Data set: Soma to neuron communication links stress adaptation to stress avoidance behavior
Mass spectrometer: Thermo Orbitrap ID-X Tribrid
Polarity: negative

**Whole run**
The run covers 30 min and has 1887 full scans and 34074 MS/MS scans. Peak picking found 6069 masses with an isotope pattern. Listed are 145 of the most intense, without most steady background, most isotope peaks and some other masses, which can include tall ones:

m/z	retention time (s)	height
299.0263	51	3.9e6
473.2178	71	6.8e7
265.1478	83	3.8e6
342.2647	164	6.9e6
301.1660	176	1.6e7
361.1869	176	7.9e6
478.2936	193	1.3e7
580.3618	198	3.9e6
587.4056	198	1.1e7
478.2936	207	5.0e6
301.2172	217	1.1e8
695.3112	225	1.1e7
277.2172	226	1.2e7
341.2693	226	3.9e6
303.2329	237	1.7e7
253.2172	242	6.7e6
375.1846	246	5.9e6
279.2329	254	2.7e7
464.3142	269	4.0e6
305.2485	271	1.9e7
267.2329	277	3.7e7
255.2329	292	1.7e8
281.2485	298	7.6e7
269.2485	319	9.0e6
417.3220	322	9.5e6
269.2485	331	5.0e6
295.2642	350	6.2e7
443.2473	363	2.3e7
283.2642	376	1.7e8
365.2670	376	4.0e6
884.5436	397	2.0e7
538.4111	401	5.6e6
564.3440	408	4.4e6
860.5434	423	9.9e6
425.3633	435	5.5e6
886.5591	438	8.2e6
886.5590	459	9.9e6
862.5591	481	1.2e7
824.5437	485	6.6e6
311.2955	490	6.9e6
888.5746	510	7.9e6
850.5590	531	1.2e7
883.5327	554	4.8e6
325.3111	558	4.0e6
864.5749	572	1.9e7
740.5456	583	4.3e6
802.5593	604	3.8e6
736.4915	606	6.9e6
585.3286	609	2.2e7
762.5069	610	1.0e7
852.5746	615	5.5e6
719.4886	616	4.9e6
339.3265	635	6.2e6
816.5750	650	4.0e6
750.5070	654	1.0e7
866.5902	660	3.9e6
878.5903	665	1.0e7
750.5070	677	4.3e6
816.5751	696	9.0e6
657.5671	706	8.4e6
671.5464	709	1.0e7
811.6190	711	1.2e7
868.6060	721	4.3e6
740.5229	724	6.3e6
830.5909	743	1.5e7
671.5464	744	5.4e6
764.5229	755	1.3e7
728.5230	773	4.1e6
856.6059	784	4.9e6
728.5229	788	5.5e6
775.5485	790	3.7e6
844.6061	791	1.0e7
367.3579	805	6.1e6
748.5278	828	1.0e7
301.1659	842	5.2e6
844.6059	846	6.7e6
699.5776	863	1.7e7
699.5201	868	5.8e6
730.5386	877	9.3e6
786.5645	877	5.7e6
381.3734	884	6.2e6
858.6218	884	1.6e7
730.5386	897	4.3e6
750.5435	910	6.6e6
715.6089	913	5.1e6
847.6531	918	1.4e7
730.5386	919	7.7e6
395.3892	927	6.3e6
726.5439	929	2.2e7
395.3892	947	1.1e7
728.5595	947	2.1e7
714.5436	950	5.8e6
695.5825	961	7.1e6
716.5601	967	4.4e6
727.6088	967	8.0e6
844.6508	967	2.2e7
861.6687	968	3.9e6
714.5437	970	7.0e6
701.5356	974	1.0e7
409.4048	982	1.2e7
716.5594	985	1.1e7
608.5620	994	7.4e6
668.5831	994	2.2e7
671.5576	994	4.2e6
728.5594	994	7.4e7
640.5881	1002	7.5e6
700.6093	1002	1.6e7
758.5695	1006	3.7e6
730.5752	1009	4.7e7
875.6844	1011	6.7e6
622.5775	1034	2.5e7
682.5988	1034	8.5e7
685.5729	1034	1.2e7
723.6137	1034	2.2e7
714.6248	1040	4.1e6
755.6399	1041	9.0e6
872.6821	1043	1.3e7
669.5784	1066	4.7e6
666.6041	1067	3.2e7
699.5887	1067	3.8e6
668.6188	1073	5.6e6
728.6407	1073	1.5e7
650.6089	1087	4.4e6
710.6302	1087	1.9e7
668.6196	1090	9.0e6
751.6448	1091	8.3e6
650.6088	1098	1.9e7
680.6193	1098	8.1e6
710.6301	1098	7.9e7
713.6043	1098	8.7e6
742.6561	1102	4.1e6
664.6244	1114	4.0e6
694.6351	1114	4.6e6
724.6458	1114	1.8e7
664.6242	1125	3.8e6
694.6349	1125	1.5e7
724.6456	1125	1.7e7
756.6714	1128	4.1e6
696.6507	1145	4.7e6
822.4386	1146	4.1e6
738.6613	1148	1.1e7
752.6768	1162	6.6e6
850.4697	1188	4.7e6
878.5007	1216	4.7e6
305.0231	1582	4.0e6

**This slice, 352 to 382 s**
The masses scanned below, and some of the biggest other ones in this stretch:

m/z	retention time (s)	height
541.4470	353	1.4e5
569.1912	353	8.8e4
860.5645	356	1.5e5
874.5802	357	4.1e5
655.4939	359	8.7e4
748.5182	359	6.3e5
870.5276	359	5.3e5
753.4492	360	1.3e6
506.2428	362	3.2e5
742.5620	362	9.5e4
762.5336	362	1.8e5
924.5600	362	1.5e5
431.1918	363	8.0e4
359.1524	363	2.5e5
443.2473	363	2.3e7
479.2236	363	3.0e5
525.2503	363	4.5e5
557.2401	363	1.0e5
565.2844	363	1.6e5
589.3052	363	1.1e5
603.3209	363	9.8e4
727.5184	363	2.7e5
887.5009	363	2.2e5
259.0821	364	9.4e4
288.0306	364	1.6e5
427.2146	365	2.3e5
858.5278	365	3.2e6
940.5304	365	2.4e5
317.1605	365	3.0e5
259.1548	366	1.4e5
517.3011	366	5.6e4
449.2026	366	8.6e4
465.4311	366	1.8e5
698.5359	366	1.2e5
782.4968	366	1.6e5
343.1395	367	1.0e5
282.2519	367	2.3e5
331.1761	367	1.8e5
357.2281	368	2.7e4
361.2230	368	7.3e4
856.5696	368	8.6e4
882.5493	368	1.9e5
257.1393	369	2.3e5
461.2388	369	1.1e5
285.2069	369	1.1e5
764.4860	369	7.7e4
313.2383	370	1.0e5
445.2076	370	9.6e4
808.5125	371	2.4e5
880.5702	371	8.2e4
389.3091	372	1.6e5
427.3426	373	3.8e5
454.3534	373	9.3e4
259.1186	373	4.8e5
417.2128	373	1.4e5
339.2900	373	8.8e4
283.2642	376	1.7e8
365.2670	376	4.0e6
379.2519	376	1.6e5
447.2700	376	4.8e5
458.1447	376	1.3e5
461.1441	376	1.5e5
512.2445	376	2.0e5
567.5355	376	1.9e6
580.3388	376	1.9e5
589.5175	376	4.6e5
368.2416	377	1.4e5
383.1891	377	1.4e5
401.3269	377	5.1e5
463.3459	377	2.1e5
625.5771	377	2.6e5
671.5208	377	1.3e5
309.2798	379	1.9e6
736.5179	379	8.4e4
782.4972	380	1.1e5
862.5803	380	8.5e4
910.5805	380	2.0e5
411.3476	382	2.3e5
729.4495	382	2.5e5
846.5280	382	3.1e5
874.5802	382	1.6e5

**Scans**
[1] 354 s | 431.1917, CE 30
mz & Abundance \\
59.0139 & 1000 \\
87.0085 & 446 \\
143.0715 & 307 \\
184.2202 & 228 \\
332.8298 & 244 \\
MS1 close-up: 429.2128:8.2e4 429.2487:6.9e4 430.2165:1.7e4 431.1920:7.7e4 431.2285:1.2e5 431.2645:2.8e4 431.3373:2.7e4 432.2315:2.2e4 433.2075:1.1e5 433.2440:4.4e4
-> Best ion formula, uncertain: C20H31O10-. (p = 0.88) The spectrum may be mixed.
Annotated peaks: m/z 143.0715 C7H11O3- | m/z 87.0085 C3H3O3- | m/z 59.0139 C2H3O2-

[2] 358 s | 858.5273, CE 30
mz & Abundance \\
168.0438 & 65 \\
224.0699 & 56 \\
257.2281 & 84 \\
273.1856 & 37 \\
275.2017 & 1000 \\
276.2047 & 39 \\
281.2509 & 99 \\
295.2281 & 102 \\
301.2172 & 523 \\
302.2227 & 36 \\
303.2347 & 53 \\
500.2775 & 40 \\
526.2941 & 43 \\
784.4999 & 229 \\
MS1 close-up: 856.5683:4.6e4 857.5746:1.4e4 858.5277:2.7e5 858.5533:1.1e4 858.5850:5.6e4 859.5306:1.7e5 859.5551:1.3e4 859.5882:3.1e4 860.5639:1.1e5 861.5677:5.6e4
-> [M+CH3COO]- of PC 38:9, C46H74NO8P. (p = 0.97).
Annotated peaks: m/z 526.2941 C27H45NO7P- | m/z 301.2172 C20H29O2- | m/z 295.2281 C18H31O3- | m/z 275.2017 C18H27O2- | m/z 257.2281 C19H29- | m/z 224.0699 C7H15NO5P- | m/z 168.0438 C4H11NO4P-

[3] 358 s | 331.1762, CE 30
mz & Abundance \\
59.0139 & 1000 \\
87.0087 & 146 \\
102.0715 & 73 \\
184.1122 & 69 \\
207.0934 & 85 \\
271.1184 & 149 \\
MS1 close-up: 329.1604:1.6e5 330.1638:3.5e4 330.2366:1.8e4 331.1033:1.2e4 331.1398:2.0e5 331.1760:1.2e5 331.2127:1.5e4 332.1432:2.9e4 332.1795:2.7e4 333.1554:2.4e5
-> The ion is C16H27O7-. (p = 0.98).
Annotated peaks: m/z 271.1184 C13H19O6- (C3H8O lost) | m/z 87.0087 C3H3O3- | m/z 59.0139 C2H3O2-

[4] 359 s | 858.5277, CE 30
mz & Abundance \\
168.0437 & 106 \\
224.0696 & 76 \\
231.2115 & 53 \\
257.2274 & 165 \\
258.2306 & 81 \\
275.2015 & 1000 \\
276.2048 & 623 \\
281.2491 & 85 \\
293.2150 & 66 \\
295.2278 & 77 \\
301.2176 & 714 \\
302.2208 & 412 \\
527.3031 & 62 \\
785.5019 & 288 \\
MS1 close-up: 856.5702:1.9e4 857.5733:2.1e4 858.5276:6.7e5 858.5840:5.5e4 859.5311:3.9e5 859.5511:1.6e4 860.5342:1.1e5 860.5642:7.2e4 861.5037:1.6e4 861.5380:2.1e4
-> Level 3: PC 18:4_20:5 | C46H74NO8P | [M+CH3COO]-.
Annotated peaks: m/z 785.5019 C45H72NO8P-• | m/z 301.2176 C20H29O2- | m/z 295.2278 C18H31O3- | m/z 281.2491 C18H33O2- | m/z 275.2015 C18H27O2- | m/z 257.2274 C19H29- | m/z 231.2115 C17H27- | m/z 224.0696 C7H15NO5P- | m/z 168.0437 C4H11NO4P-

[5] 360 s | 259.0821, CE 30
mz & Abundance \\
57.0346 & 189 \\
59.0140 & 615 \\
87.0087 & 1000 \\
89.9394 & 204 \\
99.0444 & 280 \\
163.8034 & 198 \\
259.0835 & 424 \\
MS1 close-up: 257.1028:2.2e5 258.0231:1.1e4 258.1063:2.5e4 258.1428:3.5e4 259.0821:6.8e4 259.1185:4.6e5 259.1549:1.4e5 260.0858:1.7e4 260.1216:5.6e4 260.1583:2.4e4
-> The ion is C11H15O7-. (p = 0.99).
Annotated peaks: m/z 259.0835 precursor | m/z 99.0444 C5H7O2- (C6H8O5 lost) | m/z 87.0087 C3H3O3- (C8H12O4 lost) | m/z 59.0140 C2H3O2- | m/z 57.0346 C3H5O-

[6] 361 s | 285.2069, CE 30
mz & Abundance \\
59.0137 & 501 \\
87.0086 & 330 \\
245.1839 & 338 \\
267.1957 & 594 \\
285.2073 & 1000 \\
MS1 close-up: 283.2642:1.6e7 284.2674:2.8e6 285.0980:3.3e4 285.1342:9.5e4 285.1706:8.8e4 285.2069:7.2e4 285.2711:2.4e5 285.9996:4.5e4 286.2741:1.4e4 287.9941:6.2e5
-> The ion is C16H29O4-. (p = 0.99).
Annotated peaks: m/z 285.2073 precursor | m/z 267.1957 C16H27O3- (H2O lost) | m/z 87.0086 C3H3O3- (C13H26O lost) | m/z 59.0137 C2H3O2-

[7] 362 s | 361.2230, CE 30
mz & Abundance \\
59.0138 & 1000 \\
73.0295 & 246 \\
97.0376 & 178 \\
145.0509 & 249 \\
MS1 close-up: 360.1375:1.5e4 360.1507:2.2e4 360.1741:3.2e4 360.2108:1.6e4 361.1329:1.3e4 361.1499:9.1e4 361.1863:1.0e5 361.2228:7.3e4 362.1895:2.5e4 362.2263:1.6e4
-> The ion is C18H33O7-. (p = 0.92).
Annotated peaks: m/z 145.0509 C6H9O4- | m/z 73.0295 C3H5O2- | m/z 59.0138 C2H3O2-

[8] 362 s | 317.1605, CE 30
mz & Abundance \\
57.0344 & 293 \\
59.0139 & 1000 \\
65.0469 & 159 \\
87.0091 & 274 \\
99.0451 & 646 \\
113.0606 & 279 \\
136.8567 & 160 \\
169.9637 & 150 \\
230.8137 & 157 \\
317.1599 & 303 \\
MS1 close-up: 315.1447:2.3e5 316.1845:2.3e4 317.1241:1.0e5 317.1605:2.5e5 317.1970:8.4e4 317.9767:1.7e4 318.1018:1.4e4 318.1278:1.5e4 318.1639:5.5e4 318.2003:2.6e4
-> The ion is C15H25O7-. (p = 0.92).
Annotated peaks: m/z 317.1599 precursor | m/z 113.0606 C6H9O2- | m/z 99.0451 C5H7O2- | m/z 87.0091 C3H3O3- | m/z 59.0139 C2H3O2- | m/z 57.0344 C3H5O-

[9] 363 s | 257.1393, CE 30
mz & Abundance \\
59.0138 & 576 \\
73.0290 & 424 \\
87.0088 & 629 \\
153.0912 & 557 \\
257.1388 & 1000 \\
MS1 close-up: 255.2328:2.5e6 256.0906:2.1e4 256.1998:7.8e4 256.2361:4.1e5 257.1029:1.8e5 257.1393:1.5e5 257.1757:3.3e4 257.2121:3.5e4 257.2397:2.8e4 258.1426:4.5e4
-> The ion is C13H21O5-. (p = 0.95).
Annotated peaks: m/z 257.1388 precursor | m/z 153.0912 C9H13O2- (C4H8O3 lost) | m/z 87.0088 C3H3O3- (C10H18O2 lost) | m/z 73.0290 C3H5O2- (C10H16O3 lost) | m/z 59.0138 C2H3O2- (C11H18O3 lost)

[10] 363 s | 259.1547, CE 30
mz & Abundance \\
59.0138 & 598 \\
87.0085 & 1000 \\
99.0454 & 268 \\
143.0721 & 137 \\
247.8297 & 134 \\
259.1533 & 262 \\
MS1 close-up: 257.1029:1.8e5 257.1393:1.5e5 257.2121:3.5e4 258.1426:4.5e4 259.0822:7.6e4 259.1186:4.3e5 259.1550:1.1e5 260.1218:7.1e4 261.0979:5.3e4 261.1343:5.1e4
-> The ion is C13H23O5-. (p = 1.00).
Annotated peaks: m/z 259.1533 precursor | m/z 143.0721 C7H11O3- (C6H12O2 lost) | m/z 99.0454 C5H7O2- (C8H16O3 lost) | m/z 87.0085 C3H3O3- (C10H20O2 lost) | m/z 59.0138 C2H3O2-

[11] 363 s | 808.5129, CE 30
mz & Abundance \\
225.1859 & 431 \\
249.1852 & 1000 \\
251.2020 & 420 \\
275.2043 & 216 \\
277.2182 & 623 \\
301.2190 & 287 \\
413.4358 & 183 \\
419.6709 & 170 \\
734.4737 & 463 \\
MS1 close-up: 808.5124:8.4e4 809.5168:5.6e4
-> phosphatidylcholine; PC 34:6; C42H72NO8P; [M+CH3COO]-. Only the total of carbons and double bonds is known.
Annotated peaks: m/z 413.4358 C27H57O2- | m/z 277.2182 C18H29O2- | m/z 251.2020 C16H27O2- | m/z 249.1852 C16H25O2- | m/z 225.1859 C14H25O2-

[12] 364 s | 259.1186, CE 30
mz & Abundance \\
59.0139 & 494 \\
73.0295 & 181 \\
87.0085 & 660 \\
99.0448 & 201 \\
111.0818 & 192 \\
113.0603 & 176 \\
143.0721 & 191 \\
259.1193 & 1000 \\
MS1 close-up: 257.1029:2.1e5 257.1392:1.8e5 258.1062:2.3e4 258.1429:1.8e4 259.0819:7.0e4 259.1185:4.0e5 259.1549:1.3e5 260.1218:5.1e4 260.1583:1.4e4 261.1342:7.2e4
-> The ion is C12H19O6-. (p = 1.00).
Annotated peaks: m/z 259.1193 precursor | m/z 143.0721 C7H11O3- (C5H8O3 lost) | m/z 113.0603 C6H9O2- (C6H10O4 lost) | m/z 111.0818 C7H11O- (C5H8O5 lost) | m/z 99.0448 C5H7O2- (C7H12O4 lost) | m/z 87.0085 C3H3O3- (C9H16O3 lost) | m/z 73.0295 C3H5O2- (C9H14O4 lost) | m/z 59.0139 C2H3O2-

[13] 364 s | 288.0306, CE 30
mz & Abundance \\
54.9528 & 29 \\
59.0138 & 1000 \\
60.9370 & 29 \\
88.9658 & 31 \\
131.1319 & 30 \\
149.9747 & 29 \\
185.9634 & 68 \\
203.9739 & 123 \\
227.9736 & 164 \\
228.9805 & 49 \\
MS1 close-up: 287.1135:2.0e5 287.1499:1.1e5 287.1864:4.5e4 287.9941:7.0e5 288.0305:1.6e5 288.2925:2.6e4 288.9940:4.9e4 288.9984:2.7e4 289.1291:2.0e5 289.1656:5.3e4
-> Candidate ion formulas, none certain: C11H12Cl2N3O2-, score 0.67. Top candidate: [M-H]- of C11H13Cl2N3O2. If C11H12Cl2N3O2-: assigned product ions: 227.9736 C8H4Cl2N3O-, 203.9739 C6H4Cl2N3O-, 185.9634 C6H2Cl2N3-, 59.0138 C2H3O2-. The spectrum may be mixed.

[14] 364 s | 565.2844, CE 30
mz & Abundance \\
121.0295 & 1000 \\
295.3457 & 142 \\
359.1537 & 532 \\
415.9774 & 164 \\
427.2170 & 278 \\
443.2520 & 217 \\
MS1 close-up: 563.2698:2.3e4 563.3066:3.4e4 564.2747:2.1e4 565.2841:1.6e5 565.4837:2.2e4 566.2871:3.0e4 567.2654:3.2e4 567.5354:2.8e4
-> Candidate ion formulas, none certain: C31H41N4O4S-, score 0.09.

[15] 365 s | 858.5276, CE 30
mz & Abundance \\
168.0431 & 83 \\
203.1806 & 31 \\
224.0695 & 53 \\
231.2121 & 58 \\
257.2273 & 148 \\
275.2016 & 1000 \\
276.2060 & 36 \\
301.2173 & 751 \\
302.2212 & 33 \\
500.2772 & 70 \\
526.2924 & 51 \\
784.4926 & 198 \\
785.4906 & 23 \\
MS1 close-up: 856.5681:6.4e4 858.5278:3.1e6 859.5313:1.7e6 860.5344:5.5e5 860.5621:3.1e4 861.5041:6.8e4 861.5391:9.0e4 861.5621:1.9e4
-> [M+CH3COO]- of PC 18:4_20:5, C46H74NO8P (rule-based lipid annotation).
Annotated peaks: m/z 784.4926 C45H71NO8P- (C3H6O2 lost) | m/z 526.2924 C27H45NO7P- | m/z 500.2772 C25H43NO7P- | m/z 301.2173 C20H29O2- | m/z 275.2016 C18H27O2- | m/z 257.2273 C19H29- | m/z 231.2121 C17H27- | m/z 224.0695 C7H15NO5P- | m/z 168.0431 C4H11NO4P-

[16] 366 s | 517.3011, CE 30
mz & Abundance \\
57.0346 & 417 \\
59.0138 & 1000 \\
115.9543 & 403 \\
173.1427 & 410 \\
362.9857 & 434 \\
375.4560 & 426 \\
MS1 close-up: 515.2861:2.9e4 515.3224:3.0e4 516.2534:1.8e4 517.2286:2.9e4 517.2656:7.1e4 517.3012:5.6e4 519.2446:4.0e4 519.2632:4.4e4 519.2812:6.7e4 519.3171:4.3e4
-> Best ion formula, uncertain: C26H45O10-. Another ion of the same compound would help confirm this. Much of the strong signal is not assigned to this ion. The spectrum may be mixed.

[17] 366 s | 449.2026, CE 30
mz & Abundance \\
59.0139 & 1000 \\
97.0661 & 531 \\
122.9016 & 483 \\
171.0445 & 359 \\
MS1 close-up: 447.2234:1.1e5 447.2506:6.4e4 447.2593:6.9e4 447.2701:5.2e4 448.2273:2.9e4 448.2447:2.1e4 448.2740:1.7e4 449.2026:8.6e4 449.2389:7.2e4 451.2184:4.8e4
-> The ion is C20H33O11-. Another ion of the same compound would help confirm this. (p = 0.93).
Annotated peaks: m/z 171.0445 C11H7O2- | m/z 97.0661 C6H9O- | m/z 59.0139 C2H3O2-

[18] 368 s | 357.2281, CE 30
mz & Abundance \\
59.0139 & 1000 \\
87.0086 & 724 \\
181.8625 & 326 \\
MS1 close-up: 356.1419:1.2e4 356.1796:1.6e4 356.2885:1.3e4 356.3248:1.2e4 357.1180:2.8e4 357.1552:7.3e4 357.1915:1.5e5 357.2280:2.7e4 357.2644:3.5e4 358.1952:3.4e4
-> Best ion formula, uncertain: C19H33O6-. (p = 0.81) The spectrum may be mixed.
Annotated peaks: m/z 87.0086 C3H3O3- | m/z 59.0139 C2H3O2-

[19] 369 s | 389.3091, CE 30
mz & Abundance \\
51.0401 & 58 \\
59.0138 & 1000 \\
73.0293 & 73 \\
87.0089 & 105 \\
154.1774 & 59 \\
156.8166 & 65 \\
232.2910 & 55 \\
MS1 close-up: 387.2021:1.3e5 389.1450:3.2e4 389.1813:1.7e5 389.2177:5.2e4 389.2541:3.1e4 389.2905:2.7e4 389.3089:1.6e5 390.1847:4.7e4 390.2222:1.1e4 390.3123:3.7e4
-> Candidate ion formulas, none certain: C22H45O3S-, score 0.39. The spectrum may be mixed.

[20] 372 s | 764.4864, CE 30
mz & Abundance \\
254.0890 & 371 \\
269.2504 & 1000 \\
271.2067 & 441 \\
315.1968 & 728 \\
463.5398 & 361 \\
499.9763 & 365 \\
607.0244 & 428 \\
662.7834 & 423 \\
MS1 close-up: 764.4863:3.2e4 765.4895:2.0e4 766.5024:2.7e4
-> Best ion formula, uncertain: C42H71NO9P-. Another ion of the same compound would help confirm this.

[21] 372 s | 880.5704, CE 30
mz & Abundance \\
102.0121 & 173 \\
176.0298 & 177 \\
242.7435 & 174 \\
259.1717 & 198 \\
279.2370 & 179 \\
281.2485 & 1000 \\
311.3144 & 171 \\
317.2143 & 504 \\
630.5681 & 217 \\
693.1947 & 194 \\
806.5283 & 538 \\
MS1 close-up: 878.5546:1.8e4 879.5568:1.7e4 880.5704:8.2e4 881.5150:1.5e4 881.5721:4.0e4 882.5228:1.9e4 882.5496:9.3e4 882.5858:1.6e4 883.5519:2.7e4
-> Likely formula C46H80NO9P ([M+CH3COO]-, ion C48H83NO11P-). (p = 0.89). Class: Glycerophospholipids.
Annotated peaks: m/z 630.5681 C37H76NO6- | m/z 317.2143 C23H27N-• | m/z 281.2485 C18H33O2-

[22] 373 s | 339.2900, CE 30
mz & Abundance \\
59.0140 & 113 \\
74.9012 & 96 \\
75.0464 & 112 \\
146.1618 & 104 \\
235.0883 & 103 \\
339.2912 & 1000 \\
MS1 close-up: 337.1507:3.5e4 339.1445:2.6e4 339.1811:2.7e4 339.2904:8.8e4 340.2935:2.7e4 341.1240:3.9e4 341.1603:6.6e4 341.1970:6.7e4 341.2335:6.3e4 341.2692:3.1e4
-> Best ion formula, uncertain: C21H39O3-. A better scan would help confirm this.

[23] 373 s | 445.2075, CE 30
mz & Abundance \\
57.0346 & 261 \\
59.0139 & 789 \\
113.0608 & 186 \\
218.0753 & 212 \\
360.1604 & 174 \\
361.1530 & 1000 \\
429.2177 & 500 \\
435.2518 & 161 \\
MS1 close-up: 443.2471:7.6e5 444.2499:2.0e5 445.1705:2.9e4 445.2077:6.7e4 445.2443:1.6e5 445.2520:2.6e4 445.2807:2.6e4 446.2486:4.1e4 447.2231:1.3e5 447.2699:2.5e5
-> Best ion formula, uncertain: C21H33O10-. A better scan would help confirm this. The spectrum may be mixed.

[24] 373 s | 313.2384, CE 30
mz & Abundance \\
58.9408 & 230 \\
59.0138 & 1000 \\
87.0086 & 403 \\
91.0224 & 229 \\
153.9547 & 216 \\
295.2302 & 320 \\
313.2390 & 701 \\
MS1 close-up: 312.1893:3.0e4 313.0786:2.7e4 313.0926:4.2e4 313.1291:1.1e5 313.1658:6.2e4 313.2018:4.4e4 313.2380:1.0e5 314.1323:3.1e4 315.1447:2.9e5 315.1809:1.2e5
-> The ion is C18H33O4-. A better scan would help confirm this. (p = 0.97) The spectrum may be mixed.
Annotated peaks: m/z 313.2390 precursor | m/z 87.0086 C3H3O3- | m/z 59.0138 C2H3O2-

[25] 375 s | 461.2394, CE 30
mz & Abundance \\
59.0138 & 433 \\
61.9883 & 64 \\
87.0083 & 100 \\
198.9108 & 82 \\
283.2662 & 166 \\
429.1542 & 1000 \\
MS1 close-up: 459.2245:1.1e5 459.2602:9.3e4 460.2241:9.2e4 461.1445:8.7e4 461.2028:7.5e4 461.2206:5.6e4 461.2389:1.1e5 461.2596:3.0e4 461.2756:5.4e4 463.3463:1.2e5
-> Best ion formula, uncertain: C22H37O10-. A better scan would help confirm this. Much of the strong signal is not assigned to this ion. The spectrum may be mixed.

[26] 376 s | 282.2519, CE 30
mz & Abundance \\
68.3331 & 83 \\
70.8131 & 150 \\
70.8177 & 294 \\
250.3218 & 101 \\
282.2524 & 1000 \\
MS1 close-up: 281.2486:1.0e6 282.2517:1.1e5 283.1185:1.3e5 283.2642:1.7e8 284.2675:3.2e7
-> Best ion formula, uncertain: C18H33O2-. What was isolated is the M+1 isotope of that ion.

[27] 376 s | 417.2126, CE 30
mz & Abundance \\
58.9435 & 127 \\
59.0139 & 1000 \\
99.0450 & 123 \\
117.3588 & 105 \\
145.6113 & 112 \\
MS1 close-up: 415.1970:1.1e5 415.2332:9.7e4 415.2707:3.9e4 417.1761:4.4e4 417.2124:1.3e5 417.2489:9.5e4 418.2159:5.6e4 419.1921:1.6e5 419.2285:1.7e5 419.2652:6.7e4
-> Best ion formula, uncertain: C20H33O9-. (p = 0.85) The spectrum may be mixed.
Annotated peaks: m/z 99.0450 C5H7O2- | m/z 59.0139 C2H3O2-

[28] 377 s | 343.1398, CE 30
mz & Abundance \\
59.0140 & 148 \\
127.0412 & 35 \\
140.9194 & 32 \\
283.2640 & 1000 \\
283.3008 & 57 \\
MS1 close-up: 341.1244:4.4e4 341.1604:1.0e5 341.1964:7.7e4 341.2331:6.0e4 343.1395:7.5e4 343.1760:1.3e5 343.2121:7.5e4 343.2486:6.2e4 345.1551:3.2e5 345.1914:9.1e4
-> Best ion formula, uncertain: C16H23O8-. A better scan would help confirm this. Much of the strong signal is not assigned to this ion. The spectrum may be mixed.

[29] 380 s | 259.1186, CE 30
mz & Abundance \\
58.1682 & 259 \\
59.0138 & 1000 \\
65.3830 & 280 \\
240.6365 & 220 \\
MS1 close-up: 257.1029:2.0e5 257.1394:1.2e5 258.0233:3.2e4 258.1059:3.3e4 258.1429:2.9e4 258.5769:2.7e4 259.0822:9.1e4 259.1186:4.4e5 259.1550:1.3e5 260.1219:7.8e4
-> The ion is C12H19O6-. A better scan would help confirm this. (p = 0.97).
Annotated peaks: m/z 59.0138 C2H3O2-

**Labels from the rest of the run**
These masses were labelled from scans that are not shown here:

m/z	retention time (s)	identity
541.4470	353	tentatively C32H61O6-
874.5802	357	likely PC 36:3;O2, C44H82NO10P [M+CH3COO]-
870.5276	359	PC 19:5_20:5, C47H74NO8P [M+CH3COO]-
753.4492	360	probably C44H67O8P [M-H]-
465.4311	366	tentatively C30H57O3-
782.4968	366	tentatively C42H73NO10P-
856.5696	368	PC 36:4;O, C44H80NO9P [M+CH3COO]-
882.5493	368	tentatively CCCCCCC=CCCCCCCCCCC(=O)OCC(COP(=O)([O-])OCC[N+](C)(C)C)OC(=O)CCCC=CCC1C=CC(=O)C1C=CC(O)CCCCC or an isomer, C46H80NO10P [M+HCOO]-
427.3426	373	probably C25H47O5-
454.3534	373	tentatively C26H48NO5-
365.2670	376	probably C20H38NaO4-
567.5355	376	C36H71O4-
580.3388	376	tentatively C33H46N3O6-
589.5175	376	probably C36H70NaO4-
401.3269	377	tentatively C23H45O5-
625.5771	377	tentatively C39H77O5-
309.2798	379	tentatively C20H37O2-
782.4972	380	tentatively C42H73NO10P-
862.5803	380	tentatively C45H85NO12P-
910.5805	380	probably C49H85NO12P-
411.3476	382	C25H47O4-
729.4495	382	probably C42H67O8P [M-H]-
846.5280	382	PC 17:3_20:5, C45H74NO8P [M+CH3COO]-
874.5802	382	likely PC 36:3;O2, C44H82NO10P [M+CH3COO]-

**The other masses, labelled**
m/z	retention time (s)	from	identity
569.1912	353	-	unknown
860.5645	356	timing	probably [M+HCOO]- of the molecule that gives 874.5802 (likely PC 36:3;O2)
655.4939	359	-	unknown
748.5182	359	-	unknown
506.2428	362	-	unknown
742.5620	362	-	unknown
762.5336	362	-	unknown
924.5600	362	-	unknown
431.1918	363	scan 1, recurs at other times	tentatively C20H31O10- (the spectrum may be mixed) (perhaps background, or a peak's tail)
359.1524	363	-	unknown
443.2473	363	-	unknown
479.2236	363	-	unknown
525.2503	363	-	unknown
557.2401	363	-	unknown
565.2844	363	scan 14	unknown
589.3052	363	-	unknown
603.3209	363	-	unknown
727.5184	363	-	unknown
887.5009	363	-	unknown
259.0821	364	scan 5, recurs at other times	C11H15O7- (perhaps background, or a peak's tail)
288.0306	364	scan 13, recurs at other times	unknown (perhaps background, or a peak's tail)
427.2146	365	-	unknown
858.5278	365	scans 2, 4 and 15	PC 38:9, C46H74NO8P [M+CH3COO]-
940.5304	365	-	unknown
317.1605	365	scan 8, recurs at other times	C15H25O7- (perhaps background, or a peak's tail)
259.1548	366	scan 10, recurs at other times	C13H23O5- (perhaps background, or a peak's tail)
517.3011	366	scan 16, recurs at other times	tentatively C26H45O10- (the spectrum may be mixed) (perhaps background, or a peak's tail)
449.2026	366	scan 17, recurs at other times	probably C20H33O11- (perhaps background, or a peak's tail)
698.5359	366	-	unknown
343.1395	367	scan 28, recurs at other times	tentatively C16H23O8- (the spectrum may be mixed) (perhaps background, or a peak's tail)
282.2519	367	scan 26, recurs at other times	perhaps an isotope peak of C18H33O2- (perhaps background, or a peak's tail)
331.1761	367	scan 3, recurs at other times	C16H27O7- (perhaps background, or a peak's tail)
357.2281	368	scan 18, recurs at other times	tentatively C19H33O6- (the spectrum may be mixed) (perhaps background, or a peak's tail)
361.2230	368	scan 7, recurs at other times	C18H33O7- (perhaps background, or a peak's tail)
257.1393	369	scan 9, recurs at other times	C13H21O5- (perhaps background, or a peak's tail)
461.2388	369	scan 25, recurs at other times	tentatively C22H37O10- (the spectrum may be mixed) (perhaps background, or a peak's tail)
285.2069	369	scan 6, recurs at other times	C16H29O4- (perhaps background, or a peak's tail)
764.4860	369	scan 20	tentatively C42H71NO9P-
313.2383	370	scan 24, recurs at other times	probably C18H33O4- (the spectrum may be mixed) (perhaps background, or a peak's tail)
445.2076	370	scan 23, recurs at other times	tentatively C21H33O10- (the spectrum may be mixed) (perhaps background, or a peak's tail)
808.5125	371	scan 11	PC 34:6, C42H72NO8P [M+CH3COO]-
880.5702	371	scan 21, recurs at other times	probably C46H80NO9P [M+CH3COO]- (perhaps background, or a peak's tail)
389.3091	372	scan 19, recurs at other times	unknown (perhaps background, or a peak's tail)
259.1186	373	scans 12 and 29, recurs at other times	C12H19O6- (perhaps background, or a peak's tail)
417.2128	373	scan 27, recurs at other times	tentatively C20H33O9- (the spectrum may be mixed) (perhaps background, or a peak's tail)
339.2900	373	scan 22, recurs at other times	tentatively C21H39O3- (perhaps background, or a peak's tail)
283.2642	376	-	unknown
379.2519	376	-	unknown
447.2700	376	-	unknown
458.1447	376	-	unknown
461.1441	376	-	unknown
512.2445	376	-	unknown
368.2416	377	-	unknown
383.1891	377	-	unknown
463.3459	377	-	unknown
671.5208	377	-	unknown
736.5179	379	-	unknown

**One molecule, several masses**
- At 357 s, 2 masses probably come from one molecule, likely PC 36:3;O2 (C44H82NO10P): 874.5802 [M+CH3COO]- and 860.5645 [M+HCOO]-.